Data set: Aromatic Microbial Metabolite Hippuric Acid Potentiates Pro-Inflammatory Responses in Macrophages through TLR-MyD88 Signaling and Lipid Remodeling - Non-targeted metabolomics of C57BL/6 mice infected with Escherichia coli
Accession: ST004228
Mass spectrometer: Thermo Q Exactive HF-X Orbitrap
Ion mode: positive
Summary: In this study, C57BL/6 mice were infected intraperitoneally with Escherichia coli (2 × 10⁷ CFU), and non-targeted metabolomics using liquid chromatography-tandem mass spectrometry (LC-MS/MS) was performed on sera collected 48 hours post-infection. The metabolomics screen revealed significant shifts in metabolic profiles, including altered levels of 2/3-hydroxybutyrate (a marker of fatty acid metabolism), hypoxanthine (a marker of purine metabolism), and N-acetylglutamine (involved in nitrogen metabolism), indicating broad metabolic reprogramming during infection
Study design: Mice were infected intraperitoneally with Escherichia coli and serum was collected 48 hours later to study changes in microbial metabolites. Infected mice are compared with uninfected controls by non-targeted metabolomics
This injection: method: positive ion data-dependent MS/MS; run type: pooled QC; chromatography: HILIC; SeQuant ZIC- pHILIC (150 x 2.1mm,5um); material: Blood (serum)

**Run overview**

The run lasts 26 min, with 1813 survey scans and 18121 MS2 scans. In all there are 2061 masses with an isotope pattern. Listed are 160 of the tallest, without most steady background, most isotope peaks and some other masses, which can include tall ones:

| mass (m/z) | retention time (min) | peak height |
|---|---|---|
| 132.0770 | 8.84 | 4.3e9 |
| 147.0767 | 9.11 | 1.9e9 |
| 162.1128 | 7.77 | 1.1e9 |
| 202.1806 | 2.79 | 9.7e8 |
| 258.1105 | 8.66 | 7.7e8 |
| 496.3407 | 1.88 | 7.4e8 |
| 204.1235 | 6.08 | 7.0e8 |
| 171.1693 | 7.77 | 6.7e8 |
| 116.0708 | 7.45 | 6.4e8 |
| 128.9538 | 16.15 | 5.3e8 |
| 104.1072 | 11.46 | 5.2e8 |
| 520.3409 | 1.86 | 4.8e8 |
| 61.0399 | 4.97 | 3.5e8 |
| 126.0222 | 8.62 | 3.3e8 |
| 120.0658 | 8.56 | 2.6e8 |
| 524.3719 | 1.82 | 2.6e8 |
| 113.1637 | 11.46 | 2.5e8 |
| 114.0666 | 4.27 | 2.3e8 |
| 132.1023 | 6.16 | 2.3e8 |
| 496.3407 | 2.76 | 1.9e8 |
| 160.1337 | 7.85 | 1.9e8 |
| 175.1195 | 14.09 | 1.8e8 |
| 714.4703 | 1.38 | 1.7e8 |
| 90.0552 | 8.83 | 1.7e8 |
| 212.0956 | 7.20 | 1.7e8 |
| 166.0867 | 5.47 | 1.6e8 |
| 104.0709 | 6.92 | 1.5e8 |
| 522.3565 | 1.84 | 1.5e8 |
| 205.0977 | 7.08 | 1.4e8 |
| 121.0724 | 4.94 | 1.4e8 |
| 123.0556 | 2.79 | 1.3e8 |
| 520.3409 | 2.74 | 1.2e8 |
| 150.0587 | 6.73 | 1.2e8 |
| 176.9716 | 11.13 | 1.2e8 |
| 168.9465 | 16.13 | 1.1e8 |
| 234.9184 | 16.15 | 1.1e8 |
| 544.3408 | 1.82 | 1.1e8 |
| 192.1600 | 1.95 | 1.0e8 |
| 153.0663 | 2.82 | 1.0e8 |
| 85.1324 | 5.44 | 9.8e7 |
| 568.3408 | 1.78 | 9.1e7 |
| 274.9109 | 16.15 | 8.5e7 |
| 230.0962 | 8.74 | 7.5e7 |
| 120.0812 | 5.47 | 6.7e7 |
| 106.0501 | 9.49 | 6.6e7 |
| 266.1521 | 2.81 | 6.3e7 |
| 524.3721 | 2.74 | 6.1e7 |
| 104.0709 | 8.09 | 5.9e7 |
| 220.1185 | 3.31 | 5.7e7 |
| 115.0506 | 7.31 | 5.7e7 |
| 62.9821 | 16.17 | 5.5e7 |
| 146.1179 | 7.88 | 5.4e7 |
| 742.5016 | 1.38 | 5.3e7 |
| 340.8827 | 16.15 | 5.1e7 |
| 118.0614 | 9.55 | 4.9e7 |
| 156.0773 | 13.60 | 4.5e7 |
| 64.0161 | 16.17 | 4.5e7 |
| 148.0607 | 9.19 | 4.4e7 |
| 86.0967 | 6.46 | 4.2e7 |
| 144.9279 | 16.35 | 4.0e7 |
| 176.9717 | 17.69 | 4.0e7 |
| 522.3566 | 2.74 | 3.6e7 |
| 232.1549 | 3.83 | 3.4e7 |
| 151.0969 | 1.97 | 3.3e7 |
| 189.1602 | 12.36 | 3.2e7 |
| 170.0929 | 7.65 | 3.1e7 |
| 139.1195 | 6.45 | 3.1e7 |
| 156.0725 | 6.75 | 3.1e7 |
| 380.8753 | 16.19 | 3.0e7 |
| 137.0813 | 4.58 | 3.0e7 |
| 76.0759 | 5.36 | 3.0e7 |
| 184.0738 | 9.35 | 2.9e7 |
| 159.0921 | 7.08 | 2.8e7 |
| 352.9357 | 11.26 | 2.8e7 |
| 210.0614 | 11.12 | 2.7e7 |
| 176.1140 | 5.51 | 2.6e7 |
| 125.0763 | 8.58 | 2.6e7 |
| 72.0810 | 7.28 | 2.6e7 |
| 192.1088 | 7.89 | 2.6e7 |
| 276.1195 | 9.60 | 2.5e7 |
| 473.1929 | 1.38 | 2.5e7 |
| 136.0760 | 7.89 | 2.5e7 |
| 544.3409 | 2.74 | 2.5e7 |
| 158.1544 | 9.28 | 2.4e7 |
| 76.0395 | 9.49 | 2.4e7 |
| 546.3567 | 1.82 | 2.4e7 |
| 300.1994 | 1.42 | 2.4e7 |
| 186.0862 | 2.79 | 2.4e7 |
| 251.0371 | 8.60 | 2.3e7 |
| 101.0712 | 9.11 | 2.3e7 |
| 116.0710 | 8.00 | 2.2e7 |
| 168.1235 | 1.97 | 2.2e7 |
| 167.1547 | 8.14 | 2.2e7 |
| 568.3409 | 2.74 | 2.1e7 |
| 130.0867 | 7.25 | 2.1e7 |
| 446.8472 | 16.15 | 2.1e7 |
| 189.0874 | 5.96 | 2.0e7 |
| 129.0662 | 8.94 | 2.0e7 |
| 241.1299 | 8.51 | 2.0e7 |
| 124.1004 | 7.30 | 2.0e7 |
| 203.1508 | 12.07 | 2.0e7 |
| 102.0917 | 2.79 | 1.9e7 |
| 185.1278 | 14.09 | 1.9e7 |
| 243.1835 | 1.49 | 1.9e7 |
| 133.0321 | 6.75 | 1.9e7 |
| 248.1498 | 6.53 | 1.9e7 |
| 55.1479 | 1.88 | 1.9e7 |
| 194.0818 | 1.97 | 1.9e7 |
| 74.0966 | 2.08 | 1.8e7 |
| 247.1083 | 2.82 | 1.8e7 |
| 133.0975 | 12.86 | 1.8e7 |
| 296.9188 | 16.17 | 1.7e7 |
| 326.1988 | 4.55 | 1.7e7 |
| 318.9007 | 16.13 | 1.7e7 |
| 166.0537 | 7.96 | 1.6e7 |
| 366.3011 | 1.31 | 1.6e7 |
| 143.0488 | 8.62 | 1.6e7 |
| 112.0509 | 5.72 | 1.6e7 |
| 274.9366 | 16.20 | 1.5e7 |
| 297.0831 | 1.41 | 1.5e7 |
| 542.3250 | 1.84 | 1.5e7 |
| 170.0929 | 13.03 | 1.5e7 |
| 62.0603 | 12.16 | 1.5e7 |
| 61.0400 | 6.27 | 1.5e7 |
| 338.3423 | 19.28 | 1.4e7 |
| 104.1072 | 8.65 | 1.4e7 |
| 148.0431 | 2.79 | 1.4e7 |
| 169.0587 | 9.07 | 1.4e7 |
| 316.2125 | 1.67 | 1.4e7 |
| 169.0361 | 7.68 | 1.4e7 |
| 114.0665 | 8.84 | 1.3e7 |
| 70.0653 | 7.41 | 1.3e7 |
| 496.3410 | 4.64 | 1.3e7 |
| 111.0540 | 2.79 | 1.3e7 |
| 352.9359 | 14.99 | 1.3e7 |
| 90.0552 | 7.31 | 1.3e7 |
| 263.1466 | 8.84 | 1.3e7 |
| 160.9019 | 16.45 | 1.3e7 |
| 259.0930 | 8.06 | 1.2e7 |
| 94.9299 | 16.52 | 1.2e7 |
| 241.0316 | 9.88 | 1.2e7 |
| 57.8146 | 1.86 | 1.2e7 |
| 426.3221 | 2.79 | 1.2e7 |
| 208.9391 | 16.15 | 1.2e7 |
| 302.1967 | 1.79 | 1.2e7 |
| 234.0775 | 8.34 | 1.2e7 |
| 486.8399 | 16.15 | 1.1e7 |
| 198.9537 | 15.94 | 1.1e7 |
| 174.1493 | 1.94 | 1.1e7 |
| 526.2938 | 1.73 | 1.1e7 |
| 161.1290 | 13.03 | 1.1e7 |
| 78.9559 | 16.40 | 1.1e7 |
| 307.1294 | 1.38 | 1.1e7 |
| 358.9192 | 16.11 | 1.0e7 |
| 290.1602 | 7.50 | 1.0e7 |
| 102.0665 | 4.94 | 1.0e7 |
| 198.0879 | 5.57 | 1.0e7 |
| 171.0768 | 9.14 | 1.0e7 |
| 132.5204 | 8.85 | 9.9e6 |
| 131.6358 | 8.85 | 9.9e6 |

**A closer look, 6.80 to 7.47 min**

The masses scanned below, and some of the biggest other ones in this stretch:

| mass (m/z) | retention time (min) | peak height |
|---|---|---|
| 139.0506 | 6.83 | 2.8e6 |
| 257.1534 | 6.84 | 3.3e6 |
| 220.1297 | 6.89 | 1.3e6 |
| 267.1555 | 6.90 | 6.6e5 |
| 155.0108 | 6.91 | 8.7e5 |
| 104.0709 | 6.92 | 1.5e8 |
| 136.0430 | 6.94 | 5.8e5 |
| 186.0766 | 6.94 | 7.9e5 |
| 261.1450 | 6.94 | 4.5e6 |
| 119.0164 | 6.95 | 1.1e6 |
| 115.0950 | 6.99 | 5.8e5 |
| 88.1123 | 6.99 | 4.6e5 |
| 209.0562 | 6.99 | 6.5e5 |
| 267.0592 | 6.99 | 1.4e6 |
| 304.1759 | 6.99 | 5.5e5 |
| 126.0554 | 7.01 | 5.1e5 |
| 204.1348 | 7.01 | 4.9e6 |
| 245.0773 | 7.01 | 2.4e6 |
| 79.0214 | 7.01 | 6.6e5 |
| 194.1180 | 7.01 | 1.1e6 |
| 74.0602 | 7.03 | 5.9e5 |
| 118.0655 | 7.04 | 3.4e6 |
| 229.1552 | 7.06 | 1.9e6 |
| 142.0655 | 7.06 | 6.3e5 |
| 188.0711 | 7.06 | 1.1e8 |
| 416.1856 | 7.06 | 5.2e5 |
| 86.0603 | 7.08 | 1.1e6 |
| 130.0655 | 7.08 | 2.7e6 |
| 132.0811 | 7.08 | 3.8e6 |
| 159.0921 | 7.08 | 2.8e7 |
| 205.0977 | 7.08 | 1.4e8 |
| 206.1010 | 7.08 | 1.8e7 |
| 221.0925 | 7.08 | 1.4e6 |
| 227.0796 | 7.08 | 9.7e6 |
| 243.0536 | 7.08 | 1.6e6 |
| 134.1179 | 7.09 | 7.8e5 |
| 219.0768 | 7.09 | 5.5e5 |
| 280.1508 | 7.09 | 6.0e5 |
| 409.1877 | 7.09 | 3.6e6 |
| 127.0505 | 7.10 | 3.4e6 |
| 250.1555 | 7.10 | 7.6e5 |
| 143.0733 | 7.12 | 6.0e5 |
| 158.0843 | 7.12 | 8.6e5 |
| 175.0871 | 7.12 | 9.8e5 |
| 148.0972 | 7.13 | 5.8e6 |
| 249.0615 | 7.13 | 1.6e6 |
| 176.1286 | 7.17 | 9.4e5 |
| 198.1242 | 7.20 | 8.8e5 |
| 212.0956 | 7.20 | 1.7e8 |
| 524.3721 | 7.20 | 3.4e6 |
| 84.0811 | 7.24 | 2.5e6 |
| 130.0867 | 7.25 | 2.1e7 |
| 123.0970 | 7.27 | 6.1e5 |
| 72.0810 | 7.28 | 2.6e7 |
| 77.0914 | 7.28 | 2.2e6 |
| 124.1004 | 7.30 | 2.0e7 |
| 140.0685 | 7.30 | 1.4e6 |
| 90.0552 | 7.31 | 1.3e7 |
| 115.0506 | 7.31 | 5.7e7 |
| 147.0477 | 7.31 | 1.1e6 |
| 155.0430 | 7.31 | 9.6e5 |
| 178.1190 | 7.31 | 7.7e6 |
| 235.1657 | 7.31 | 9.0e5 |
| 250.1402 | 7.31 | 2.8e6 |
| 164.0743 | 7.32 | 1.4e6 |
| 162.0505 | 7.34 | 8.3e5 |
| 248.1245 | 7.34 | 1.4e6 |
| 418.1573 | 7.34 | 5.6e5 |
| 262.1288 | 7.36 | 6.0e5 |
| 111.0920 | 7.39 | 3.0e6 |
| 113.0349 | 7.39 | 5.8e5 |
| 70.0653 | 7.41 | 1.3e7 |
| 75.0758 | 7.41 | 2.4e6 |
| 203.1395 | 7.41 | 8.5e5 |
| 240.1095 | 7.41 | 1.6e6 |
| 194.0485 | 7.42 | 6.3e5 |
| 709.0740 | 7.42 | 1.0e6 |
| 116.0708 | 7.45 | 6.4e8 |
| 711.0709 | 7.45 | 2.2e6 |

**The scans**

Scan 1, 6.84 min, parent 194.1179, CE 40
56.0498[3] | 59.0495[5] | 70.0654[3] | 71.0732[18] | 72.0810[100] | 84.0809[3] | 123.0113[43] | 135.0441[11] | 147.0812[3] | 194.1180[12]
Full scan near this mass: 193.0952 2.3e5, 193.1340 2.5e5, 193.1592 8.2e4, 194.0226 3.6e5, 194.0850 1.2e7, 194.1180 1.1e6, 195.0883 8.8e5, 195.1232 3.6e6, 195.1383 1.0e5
By mass alone: 72.0810 C4H10N+. The spectrum may be mixed.

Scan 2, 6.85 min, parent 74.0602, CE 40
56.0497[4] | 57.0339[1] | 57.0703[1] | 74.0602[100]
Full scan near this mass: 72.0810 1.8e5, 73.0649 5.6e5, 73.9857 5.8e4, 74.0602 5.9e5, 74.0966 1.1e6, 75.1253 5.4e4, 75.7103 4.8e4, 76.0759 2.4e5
Likely formula C3H7NO ([M+H]+, ion C3H8NO+). The spectrum may be mixed.
Assigned peaks: m/z 74.0602 precursor | m/z 57.0339 C3H5O+ (NH3 lost) | m/z 56.0497 C3H6N+ (H2O lost)
Chance of each structure for C3H7NO [M+H]+: Aminoacetone, CC(=O)CN: 0.32 | not listed: 0.68

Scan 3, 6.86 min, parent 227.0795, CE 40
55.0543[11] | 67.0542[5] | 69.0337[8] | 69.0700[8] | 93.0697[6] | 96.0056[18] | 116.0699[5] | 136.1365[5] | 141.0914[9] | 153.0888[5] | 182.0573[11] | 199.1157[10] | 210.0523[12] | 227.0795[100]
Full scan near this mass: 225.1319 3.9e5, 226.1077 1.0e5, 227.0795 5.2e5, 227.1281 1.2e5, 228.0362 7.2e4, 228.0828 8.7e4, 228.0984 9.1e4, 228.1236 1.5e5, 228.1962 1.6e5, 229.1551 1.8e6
Likely formula C11H12N2O2 ([M+Na]+, ion C11H12N2NaO2+).
Assigned peaks: m/z 227.0795 precursor | m/z 210.0523 C11H9NNaO2+ (NH3 lost) | m/z 182.0573 C10H9NNaO+ (CH3NO lost) | m/z 96.0056 C2H3NNaO2+ | m/z 93.0697 C7H9+ | m/z 69.0700 C5H9+ | m/z 69.0337 C4H5O+ | m/z 67.0542 C5H7+ | m/z 55.0543 C4H7+
Chance of each structure for C11H12N2O2 [M+Na]+: Tryptophan, NC(Cc1c[nH]c2ccccc12)C(=O)O: 0.39 | not listed: 0.61

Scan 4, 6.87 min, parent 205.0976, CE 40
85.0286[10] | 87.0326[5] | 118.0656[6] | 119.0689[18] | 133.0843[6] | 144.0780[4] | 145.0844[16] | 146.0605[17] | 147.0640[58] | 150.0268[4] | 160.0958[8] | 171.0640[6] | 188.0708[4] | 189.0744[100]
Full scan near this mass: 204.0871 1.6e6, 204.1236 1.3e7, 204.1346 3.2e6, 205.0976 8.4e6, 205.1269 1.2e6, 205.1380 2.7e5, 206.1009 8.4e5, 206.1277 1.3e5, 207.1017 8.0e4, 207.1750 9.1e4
Appears at about the same time as scan 3, and the two masses fit one molecule, C11H12N2O2, as [M+Na]+ there and [M+H]+ here. The ion is then C11H13N2O2+.

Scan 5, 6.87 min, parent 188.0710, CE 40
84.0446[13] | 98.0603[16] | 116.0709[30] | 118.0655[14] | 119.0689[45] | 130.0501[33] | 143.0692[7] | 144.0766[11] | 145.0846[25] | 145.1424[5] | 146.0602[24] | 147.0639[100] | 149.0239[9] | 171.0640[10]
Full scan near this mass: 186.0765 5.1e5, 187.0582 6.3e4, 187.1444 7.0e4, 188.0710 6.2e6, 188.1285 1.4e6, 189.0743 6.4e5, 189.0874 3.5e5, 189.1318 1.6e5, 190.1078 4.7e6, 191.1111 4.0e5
The ion is C11H10NO2+. May be an in-source fragment. Much of the strong signal is not assigned to this ion.

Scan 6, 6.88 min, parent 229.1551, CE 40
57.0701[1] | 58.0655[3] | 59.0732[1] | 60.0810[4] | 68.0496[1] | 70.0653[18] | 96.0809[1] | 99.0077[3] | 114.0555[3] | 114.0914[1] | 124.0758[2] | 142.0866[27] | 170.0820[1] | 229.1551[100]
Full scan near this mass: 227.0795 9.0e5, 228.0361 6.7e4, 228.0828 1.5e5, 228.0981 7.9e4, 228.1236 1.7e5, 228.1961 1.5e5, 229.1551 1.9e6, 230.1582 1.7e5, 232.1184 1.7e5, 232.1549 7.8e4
Tentatively Tmap, CC(C(=O)N1CCCC1C(=O)[O-])[N+](C)(C)C (C11H21N2O3, [M]+). Class: Carboxylic acids and derivatives.
Assigned peaks: m/z 229.1551 precursor | m/z 170.0820 C8H12NO3+ (C3H9N lost) | m/z 142.0866 C7H12NO2+ (C4H9NO lost) | m/z 124.0758 C7H10NO+ | m/z 114.0555 C5H8NO2+ | m/z 99.0077 C4H3O3+ | m/z 70.0653 C4H8N+ | m/z 60.0810 C3H10N+ | m/z 58.0655 C3H8N+
Chance of each structure for C11H20N2O3 [M]+: Tmap, CC(C(=O)N1CCCC1C(=O)[O-])[N+](C)(C)C: 0.70 | not listed: 0.30

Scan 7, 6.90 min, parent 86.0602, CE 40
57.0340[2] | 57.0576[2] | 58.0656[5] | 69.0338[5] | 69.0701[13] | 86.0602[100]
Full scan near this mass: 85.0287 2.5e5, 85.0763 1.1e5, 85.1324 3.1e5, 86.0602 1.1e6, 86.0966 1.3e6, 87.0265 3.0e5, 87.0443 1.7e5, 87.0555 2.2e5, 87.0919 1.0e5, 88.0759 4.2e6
Likely formula C4H7NO ([M+H]+, ion C4H8NO+). The spectrum may be mixed.
Assigned peaks: m/z 86.0602 precursor | m/z 69.0338 C4H5O+ (NH3 lost) | m/z 58.0656 C3H8N+ (CO lost) | m/z 57.0340 C3H5O+ (CH3N lost)
Chance of each structure: 2-Pyrrolidinone, OC1=NCCC1 as [M+H]+: 0.12 | gamma-Aminobutyric acid, NCCCC(=O)O as [M+H-H2O]+: 0.04 | not listed: 0.84

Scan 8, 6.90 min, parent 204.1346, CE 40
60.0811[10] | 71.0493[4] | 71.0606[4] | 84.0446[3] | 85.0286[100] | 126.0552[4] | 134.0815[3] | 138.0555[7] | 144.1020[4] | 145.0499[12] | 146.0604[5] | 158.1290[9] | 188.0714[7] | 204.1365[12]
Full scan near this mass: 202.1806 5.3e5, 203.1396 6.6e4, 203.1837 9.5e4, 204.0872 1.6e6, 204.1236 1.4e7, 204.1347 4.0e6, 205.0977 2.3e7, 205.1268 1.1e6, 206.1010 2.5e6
Tentative composition C8H18N3O3+. The spectrum may be mixed.
Assigned peaks: m/z 204.1365 precursor | m/z 158.1290 C7H16N3O+ (CH2O2 lost) | m/z 126.0552 C6H8NO2+ | m/z 85.0286 C4H5O2+ | m/z 71.0493 C4H7O+ | m/z 60.0811 C3H10N+

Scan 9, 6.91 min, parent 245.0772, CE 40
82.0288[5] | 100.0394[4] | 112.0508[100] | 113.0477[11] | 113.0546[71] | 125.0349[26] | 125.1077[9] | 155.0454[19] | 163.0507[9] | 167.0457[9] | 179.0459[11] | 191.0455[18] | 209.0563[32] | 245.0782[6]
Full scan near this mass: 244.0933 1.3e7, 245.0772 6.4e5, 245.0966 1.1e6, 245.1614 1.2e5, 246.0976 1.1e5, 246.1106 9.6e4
The ion is C9H13N2O6+. The spectrum may be mixed.

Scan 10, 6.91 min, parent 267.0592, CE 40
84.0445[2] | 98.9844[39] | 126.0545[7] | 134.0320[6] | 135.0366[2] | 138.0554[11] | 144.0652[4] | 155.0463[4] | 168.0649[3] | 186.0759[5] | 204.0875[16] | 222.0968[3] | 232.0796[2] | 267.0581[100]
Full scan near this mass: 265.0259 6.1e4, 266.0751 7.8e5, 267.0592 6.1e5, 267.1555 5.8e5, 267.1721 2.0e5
Appears at about the same time as scan 9, and together they fit one molecule, C9H12N2O6, as [M+H]+ there and [M+Na]+ here. [M+Na]+ of C9H12N2O6; a weak lead is Pseudouridine, O=c1[nH]cc(C2OC(CO)C(O)C2O)c(=O)[nH]1 or something close to it. This ion alone may not settle the call. The spectrum may be mixed.
Assigned peaks: m/z 267.0581 precursor | m/z 186.0759 C8H12NO4+ (CNNaO2 lost) | m/z 155.0463 C6H7N2O3+ | m/z 144.0652 C6H10NO3+ | m/z 138.0554 C7H8NO2+ | m/z 126.0545 C6H8NO2+ | m/z 84.0445 C4H6NO+

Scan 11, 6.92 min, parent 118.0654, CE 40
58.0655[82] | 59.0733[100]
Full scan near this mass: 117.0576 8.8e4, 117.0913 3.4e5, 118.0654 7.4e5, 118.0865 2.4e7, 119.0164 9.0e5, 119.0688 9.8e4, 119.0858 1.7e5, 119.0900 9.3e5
Elutes with scan 5, whose fragments include this mass, so it may be a piece broken off in the ion source. Going by this scan only: The ion is C8H8N+. The spectrum may be mixed.

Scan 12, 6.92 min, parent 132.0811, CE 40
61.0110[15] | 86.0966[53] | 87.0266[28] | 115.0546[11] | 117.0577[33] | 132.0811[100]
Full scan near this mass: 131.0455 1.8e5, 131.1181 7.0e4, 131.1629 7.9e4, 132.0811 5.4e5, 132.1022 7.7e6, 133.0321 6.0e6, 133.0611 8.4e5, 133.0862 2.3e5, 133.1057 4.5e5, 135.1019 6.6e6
By mass alone: 115.0546 C9H7+. The spectrum may be mixed.

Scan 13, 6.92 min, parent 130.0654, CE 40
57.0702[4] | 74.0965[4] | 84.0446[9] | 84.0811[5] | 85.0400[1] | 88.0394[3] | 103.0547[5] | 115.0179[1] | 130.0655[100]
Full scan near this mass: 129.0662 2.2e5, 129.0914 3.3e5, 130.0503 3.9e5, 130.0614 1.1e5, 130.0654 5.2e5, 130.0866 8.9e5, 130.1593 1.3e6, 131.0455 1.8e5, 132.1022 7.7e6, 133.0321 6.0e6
Tentative composition C9H8N+. May be an in-source fragment. The spectrum may be mixed.

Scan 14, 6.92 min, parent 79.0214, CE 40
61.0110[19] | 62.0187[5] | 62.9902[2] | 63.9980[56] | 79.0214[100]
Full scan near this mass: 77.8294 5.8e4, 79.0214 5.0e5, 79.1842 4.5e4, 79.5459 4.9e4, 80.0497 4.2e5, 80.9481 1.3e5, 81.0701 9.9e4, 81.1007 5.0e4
Likely Dimethyl sulfoxide, C[S+](C)[O-] or a close isomer (C2H6OS, [M+H]+).
Assigned peaks: m/z 79.0214 precursor | m/z 61.0110 C2H5S+ (H2O lost)
Chance of each structure for C2H6OS [M+H]+: Dimethyl sulfoxide, C[S+](C)[O-]: 0.45 | not listed: 0.55

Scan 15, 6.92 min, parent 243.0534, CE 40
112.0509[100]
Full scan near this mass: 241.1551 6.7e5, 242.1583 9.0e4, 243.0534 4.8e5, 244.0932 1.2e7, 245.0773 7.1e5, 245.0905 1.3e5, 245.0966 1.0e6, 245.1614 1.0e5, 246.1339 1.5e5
Elutes with scan 3, and the two masses fit one molecule, C11H12N2O2, as [M+Na]+ there and [M+K]+ here. That would make the ion C11H12KN2O2+.

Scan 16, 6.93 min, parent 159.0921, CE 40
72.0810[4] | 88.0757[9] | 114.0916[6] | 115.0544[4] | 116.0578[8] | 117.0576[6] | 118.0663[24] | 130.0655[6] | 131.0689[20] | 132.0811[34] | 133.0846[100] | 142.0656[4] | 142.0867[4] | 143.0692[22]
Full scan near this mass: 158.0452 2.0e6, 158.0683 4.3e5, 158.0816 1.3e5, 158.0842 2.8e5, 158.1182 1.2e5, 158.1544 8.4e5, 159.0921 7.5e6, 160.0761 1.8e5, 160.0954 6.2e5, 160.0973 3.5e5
Likely formula C10H10N2 ([M+H]+, ion C10H11N2+). Much of the strong signal is not assigned to this ion.

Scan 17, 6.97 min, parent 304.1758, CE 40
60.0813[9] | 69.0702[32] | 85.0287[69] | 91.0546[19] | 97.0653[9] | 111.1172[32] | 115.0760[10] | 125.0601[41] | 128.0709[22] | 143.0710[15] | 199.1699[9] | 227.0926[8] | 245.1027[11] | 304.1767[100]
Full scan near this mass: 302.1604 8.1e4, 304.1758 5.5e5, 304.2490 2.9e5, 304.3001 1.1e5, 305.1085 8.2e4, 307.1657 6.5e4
CAR 7:1;O2, C14H25NO6, [M+H]+; acylcarnitine by its class-specific fragments.
Assigned peaks: m/z 304.1767 precursor | m/z 245.1027 C11H17O6+ (C3H9N lost) | m/z 227.0926 C11H15O5+ | m/z 199.1699 C12H23O2+ | m/z 143.0710 C7H11O3+ | m/z 128.0709 C6H10NO2+ | m/z 125.0601 C7H9O2+ | m/z 115.0760 C6H11O2+ | m/z 111.1172 C8H15+ | m/z 97.0653 C6H9O+ | m/z 91.0546 C7H7+ | m/z 85.0287 C4H5O2+ | m/z 69.0702 C5H9+ | m/z 60.0813 C3H10N+

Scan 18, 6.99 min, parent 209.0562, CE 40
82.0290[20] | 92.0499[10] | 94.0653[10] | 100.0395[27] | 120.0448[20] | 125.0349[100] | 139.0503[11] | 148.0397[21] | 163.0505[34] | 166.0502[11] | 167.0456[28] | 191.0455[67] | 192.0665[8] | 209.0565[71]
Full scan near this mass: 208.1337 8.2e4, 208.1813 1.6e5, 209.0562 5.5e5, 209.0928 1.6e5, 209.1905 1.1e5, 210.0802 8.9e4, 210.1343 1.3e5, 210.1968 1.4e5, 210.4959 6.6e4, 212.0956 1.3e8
Comes out with scan 9, and together they fit one molecule, C9H12N2O6, as [M+H]+ there and [M+H-2H2O]+ here. That would make the ion C9H9N2O4+.
Assigned peaks: m/z 209.0565 precursor | m/z 191.0455 C9H7N2O3+ (H2O lost) | m/z 167.0456 C7H7N2O3+ (C2H2O lost) | m/z 166.0502 C8H8NO3+ (HNCO lost) | m/z 163.0505 C8H7N2O2+ (CH2O2 lost) | m/z 148.0397 C8H6NO2+ (CH3NO2 lost) | m/z 139.0503 C6H7N2O2+ (C3H2O2 lost) | m/z 125.0349 C5H5N2O2+ (C4H4O2 lost) | m/z 120.0448 C7H6NO+ (C2H3NO3 lost) | m/z 100.0395 C4H6NO2+ | m/z 94.0653 C6H8N+ | m/z 92.0499 C6H6N+ | m/z 82.0290 C4H4NO+

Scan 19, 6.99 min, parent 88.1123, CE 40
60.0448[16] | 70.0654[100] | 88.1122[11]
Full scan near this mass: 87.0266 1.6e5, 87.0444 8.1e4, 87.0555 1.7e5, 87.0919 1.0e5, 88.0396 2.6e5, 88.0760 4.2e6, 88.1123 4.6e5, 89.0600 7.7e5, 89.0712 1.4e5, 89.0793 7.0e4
Tentative composition C5H14N+. The spectrum may be mixed.

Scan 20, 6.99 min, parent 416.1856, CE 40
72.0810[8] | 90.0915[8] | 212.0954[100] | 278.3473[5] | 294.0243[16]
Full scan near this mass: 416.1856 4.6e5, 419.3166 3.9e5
By mass alone: 90.0915 C4H12NO+, 72.0810 C4H10N+. Candidate ion formulas, none certain: C18H30N3O6S+ 0.28.

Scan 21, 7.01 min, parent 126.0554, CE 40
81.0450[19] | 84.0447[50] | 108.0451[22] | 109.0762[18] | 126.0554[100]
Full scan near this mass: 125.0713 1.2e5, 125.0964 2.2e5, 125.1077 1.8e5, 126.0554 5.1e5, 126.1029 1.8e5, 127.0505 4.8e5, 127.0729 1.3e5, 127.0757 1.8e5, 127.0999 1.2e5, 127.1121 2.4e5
The ion is C6H8NO2+. May be an in-source fragment.
Assigned peaks: m/z 126.0554 precursor | m/z 108.0451 C6H6NO+ (H2O lost) | m/z 84.0447 C4H6NO+ (C2H2O lost)

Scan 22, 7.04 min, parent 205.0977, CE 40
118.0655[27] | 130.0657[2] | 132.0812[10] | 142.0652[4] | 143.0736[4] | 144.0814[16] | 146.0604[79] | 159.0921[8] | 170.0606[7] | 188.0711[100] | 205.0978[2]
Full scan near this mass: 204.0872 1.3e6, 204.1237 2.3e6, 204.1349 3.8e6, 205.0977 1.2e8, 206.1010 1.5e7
Comes out with scan 3, and together they fit one molecule, C11H12N2O2, as [M+Na]+ there and [M+H]+ here. Neutral formula C11H12N2O2 ([M+H]+); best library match Tryptophan, SMILES NC(Cc1c[nH]c2ccccc12)C(=O)O. Alternative with the same formula: O=C(O)CNCc1c[nH]c2ccccc12. Belongs to Organoheterocyclic compounds > Indoles and derivatives.
Assigned peaks: m/z 205.0978 precursor | m/z 188.0711 C11H10NO2+ (NH3 lost) | m/z 170.0606 C11H8NO+ (H2O + NH3 lost) | m/z 159.0921 C10H11N2+ (CH2O2 lost) | m/z 146.0604 C9H8NO+ (C2H5NO lost) | m/z 144.0814 C10H10N+ (CH3NO2 lost) | m/z 142.0652 C10H8N+ (CH5NO2 lost) | m/z 132.0812 C9H10N+ (C2H3NO2 lost) | m/z 130.0657 C9H8N+ (C2H5NO2 lost) | m/z 118.0655 C8H8N+ (C3H5NO2 lost)

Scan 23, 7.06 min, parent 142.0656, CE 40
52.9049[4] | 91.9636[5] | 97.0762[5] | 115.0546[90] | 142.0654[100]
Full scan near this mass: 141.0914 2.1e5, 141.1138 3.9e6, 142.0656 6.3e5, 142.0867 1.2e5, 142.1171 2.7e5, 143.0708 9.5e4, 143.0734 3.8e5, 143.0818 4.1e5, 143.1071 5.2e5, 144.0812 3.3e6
Appears at about the same time as scan 16, and together they fit one molecule, C10H10N2, as [M+H]+ there and [M+H-NH3]+ here. So this ion is probably C10H8N+.
Assigned peaks: m/z 142.0654 precursor | m/z 115.0546 C9H7+ (HCN lost)

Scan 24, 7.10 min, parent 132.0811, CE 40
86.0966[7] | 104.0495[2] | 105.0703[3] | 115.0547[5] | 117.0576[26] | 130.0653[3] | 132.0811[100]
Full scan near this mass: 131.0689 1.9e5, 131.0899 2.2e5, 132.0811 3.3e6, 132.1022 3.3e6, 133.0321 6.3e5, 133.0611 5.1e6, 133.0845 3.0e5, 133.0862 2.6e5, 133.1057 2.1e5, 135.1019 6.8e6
Appears at about the same time as scan 16, which has this ion among its fragments, so it may be a piece formed before the scan. Without that clue: The ion is C9H10N+. Class: Indoles and derivatives.
Assigned peaks: m/z 132.0811 precursor | m/z 117.0576 C8H7N+• | m/z 115.0547 C9H7+ (NH3 lost) | m/z 105.0703 C8H9+ (HCN lost) | m/z 104.0495 C7H6N+ (C2H4 lost)

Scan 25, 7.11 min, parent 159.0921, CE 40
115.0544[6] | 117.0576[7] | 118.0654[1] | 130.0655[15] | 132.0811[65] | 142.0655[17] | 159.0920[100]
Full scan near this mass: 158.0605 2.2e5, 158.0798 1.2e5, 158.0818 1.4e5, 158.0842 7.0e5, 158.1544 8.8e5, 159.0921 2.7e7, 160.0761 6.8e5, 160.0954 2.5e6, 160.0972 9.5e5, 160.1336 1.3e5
Likely formula C10H10N2 ([M+H]+, ion C10H11N2+).
Assigned peaks: m/z 159.0920 precursor | m/z 142.0655 C10H8N+ (NH3 lost) | m/z 132.0811 C9H10N+ (HCN lost) | m/z 130.0655 C9H8N+ (CH3N lost) | m/z 117.0576 C8H7N+• | m/z 115.0544 C9H7+ (CH4N2 lost)
Chance of each structure for C10H10N2 [M+H]+: 1,2,3,4-tetrahydropyrrolo[2,3-b]indole, c1ccc2c3c([nH]c2c1)NCC3: 0.15 | not listed: 0.85

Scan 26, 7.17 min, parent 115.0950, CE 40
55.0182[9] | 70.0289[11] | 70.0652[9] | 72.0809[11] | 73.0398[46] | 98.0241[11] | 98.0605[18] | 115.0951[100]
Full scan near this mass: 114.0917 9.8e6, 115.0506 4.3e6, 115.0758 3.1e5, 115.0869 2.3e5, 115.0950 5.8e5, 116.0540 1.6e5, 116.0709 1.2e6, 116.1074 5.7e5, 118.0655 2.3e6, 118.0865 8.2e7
No annotation. The spectrum may be mixed.

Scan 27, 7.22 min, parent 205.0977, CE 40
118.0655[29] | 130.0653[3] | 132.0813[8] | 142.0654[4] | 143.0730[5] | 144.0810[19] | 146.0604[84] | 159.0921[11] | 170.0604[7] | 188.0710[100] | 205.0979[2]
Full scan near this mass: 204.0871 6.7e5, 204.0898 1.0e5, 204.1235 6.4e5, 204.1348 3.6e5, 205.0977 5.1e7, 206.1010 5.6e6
This mass peaks at the same time as that of scan 3, and together they fit one molecule, C11H12N2O2, as [M+Na]+ there and [M+H]+ here. [M+H]+ of Tryptophan (C11H12N2O2); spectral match. NC(Cc1c[nH]c2ccccc12)C(=O)O The isomer O=C(O)CNCc1c[nH]c2ccccc12 fits about as well.
Assigned peaks: m/z 205.0979 precursor | m/z 188.0710 C11H10NO2+ (NH3 lost) | m/z 170.0604 C11H8NO+ (H2O + NH3 lost) | m/z 159.0921 C10H11N2+ (CH2O2 lost) | m/z 146.0604 C9H8NO+ (C2H5NO lost) | m/z 144.0810 C10H10N+ (CH3NO2 lost) | m/z 142.0654 C10H8N+ (CH5NO2 lost) | m/z 132.0813 C9H10N+ (C2H3NO2 lost) | m/z 130.0653 C9H8N+ (C2H5NO2 lost) | m/z 118.0655 C8H8N+ (C3H5NO2 lost)

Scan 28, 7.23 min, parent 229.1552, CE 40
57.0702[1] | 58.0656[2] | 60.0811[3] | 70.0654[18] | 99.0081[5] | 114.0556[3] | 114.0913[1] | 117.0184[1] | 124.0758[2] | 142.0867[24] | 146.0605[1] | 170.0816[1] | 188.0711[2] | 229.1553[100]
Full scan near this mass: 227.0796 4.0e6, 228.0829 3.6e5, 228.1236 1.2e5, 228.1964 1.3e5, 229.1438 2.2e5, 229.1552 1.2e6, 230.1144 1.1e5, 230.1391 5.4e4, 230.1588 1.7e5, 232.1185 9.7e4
Tentatively Tmap, CC(C(=O)N1CCCC1C(=O)[O-])[N+](C)(C)C (C11H21N2O3, [M]+). Class: Carboxylic acids and derivatives.
Assigned peaks: m/z 229.1553 precursor | m/z 170.0816 C8H12NO3+ (C3H9N lost) | m/z 142.0867 C7H12NO2+ (C4H9NO lost) | m/z 124.0758 C7H10NO+ | m/z 114.0913 C6H12NO+ | m/z 114.0556 C5H8NO2+ | m/z 99.0081 C4H3O3+ | m/z 70.0654 C4H8N+ | m/z 60.0811 C3H10N+ | m/z 58.0656 C3H8N+ | m/z 57.0702 C4H9+
Chance of each structure for C11H20N2O3 [M]+: Tmap, CC(C(=O)N1CCCC1C(=O)[O-])[N+](C)(C)C: 0.69 | not listed: 0.31

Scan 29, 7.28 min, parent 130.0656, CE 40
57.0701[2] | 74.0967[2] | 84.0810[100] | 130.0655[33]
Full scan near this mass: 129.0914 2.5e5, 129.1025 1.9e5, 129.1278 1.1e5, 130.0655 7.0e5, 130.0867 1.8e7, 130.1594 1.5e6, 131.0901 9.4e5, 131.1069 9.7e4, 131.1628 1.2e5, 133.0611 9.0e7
Elutes with scan 25, which has this ion among its fragments, so it may be a piece broken off in the ion source. From this scan alone: The ion is C9H8N+. May be an in-source fragment. Much of the strong signal is not assigned to this ion. The spectrum may be mixed.

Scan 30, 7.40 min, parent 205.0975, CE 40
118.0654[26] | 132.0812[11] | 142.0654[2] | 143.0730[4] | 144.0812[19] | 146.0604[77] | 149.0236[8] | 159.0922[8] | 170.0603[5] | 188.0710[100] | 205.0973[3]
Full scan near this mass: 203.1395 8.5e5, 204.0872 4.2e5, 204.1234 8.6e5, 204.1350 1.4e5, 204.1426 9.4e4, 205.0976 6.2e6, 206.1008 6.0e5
This mass peaks at the same time as that of scan 3, and the two masses fit one molecule, C11H12N2O2, as [M+Na]+ there and [M+H]+ here. [M+H]+ of Tryptophan (C11H12N2O2); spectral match. NC(Cc1c[nH]c2ccccc12)C(=O)O Alternative with the same formula: O=C(O)CNCc1c[nH]c2ccccc12. Belongs to Organoheterocyclic compounds / Indoles and derivatives.
Assigned peaks: m/z 205.0973 precursor | m/z 188.0710 C11H10NO2+ (NH3 lost) | m/z 170.0603 C11H8NO+ (H2O + NH3 lost) | m/z 159.0922 C10H11N2+ (CH2O2 lost) | m/z 146.0604 C9H8NO+ (C2H5NO lost) | m/z 144.0812 C10H10N+ (CH3NO2 lost) | m/z 142.0654 C10H8N+ (CH5NO2 lost) | m/z 132.0812 C9H10N+ (C2H3NO2 lost) | m/z 118.0654 C8H8N+ (C3H5NO2 lost)

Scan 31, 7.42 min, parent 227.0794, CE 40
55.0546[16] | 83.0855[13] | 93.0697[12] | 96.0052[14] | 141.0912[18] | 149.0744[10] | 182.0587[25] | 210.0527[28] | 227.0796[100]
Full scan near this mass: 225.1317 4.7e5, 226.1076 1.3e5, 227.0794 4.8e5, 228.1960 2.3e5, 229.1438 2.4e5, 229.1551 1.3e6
This mass peaks at the same time as that of scan 22, and the two masses fit one molecule, C11H12N2O2, as [M+H]+ there and [M+Na]+ here. Likely Tryptophan, NC(Cc1c[nH]c2ccccc12)C(=O)O (C11H12N2O2, [M+Na]+).
Assigned peaks: m/z 227.0796 precursor | m/z 210.0527 C11H9NNaO2+ (NH3 lost) | m/z 182.0587 C10H9NNaO+ (CH3NO lost) | m/z 96.0052 C2H3NNaO2+ | m/z 93.0697 C7H9+ | m/z 55.0546 C4H7+
Chance of each structure for C11H12N2O2 [M+Na]+: Tryptophan, NC(Cc1c[nH]c2ccccc12)C(=O)O: 0.76 | not listed: 0.24

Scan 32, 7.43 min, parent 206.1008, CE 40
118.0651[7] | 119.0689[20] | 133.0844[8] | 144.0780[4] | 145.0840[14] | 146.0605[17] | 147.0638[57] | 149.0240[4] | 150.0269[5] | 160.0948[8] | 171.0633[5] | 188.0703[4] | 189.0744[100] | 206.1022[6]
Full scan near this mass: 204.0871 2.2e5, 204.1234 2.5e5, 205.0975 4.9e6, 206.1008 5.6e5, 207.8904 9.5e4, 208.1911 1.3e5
The ion is C11H13N2O2+. The selected precursor is its M+1 isotope peak.

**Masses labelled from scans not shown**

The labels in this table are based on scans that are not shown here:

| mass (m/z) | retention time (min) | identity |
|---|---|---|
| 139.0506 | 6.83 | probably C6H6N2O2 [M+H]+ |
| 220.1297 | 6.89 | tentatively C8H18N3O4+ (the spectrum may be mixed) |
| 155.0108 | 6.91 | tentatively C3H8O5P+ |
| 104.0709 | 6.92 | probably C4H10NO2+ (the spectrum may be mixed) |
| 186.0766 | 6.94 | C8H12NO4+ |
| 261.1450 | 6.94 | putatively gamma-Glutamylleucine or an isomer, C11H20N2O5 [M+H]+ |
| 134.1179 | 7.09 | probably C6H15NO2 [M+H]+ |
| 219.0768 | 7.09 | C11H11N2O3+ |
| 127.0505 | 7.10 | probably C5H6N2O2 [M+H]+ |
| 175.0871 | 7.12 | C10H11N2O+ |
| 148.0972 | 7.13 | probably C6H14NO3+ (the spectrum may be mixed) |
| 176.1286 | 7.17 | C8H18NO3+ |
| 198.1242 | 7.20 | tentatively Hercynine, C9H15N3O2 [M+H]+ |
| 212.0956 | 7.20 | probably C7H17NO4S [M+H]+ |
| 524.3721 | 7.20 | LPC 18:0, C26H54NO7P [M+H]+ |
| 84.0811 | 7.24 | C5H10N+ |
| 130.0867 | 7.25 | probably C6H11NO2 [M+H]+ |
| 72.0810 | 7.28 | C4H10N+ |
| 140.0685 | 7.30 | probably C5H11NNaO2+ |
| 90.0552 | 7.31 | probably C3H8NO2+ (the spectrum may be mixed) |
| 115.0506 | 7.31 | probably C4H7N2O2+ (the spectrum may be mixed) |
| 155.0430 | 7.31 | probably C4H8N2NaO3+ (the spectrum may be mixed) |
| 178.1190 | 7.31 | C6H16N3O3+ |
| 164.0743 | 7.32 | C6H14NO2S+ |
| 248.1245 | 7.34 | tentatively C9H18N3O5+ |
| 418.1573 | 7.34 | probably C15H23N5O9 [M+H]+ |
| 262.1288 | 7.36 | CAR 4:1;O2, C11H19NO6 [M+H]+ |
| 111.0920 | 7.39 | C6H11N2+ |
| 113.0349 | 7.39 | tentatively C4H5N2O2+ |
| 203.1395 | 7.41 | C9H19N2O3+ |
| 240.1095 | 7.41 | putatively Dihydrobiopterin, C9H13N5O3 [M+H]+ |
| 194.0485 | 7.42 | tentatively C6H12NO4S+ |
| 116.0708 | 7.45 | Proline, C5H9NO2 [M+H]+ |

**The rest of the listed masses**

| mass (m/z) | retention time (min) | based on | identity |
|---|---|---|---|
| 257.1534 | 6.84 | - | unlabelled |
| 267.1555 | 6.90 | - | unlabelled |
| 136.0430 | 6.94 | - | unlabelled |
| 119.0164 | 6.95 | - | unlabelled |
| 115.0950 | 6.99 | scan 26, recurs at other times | unlabelled (perhaps background, or a peak's tail) |
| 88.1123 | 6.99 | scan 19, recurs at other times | tentatively C5H14N+ (the spectrum may be mixed) (perhaps background, or a peak's tail) |
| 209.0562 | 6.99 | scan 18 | C9H9N2O4+ |
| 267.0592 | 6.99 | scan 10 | tentatively Pseudouridine or an isomer, C9H12N2O6 [M+Na]+ (the spectrum may be mixed) |
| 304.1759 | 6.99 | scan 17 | CAR 7:1;O2, C14H25NO6 [M+H]+ |
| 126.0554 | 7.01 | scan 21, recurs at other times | C6H8NO2+ (perhaps background, or a peak's tail) |
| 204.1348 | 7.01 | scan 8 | tentatively C8H18N3O3+ (the spectrum may be mixed) |
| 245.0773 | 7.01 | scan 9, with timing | probably [M+H]+ of the molecule that gives 267.0592 (tentatively Pseudouridine or an isomer) |
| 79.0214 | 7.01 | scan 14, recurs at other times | likely Dimethyl sulfoxide or an isomer, C2H6OS [M+H]+, usually a lab contaminant (perhaps background, or a peak's tail) |
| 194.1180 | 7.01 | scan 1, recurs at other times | unlabelled (perhaps background, or a peak's tail) |
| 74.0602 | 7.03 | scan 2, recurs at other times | probably C3H7NO [M+H]+ (the spectrum may be mixed) (perhaps background, or a peak's tail) |
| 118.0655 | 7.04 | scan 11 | probably C8H8N+ (the spectrum may be mixed) |
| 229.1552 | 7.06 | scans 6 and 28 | tentatively Tmap, C11H21N2O3 [M]+ |
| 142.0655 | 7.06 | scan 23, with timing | probably [M+H-NH3]+ of the molecule that gives 159.0921 (C10H10N2) |
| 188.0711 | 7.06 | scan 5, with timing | probably [M+H-NH3]+ of the molecule that gives 205.0977 (putatively Tryptophan or an isomer) |
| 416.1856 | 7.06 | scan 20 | unlabelled |
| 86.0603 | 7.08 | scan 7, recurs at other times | probably C4H7NO [M+H]+ (the spectrum may be mixed) (perhaps background, or a peak's tail) |
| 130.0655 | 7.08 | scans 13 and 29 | tentatively C9H8N+ (the spectrum may be mixed) |
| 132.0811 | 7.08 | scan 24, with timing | C9H10N+, probably an in-source fragment of the molecule that gives 159.0921 (C10H10N2) |
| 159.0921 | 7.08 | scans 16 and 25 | probably C10H10N2 [M+H]+ (the spectrum may be mixed) |
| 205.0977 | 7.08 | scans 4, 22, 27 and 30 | putatively Tryptophan or an isomer, C11H12N2O2 [M+H]+ |
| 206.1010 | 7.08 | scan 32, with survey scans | probably an isotope peak of 205.0977 |
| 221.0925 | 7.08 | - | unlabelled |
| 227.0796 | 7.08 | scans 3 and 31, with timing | probably [M+Na]+ of the molecule that gives 205.0977 (putatively Tryptophan or an isomer) |
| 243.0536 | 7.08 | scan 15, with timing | probably [M+K]+ of the molecule that gives 205.0977 (putatively Tryptophan or an isomer) |
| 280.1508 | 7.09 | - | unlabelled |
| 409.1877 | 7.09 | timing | probably [2M+H]+ of the molecule that gives 205.0977 (putatively Tryptophan or an isomer) |
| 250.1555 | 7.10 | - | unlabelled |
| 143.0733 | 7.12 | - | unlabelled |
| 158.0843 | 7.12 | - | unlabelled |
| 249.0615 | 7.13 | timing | probably [M+2Na-H]+ of the molecule that gives 205.0977 (putatively Tryptophan or an isomer) |
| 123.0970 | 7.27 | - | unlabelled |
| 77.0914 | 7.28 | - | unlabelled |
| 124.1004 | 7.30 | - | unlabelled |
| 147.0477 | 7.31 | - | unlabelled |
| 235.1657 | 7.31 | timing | probably [2M+H]+ of the molecule that gives 140.0685 (C5H11NO2) |
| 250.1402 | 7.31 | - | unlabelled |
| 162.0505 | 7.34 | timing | probably [M+2Na-H]+ of the molecule that gives 140.0685 (C5H11NO2) |
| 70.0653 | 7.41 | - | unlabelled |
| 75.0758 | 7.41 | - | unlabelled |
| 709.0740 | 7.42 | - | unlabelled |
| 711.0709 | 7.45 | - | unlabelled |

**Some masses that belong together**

- At 6.99 min, 2 masses probably come from one molecule, tentatively Pseudouridine or an isomer (C9H12N2O6): 267.0592 [M+Na]+ and 245.0773 [M+H]+.
- At 7.08 min, 6 masses probably come from one molecule, putatively Tryptophan or an isomer (C11H12N2O2): 205.0977 [M+H]+, 227.0796 [M+Na]+, 243.0536 [M+K]+, 249.0615 [M+2Na-H]+, 409.1877 [2M+H]+ and 188.0711 [M+H-NH3]+.
- At 7.08 min, 3 masses probably come from one molecule, C10H10N2: 159.0921 [M+H]+, 142.0655 [M+H-NH3]+ and 132.0811 fragment.
- At 7.30 min, 3 masses probably come from one molecule, C5H11NO2: 140.0685 [M+Na]+, 162.0505 [M+2Na-H]+ and 235.1657 [2M+H]+.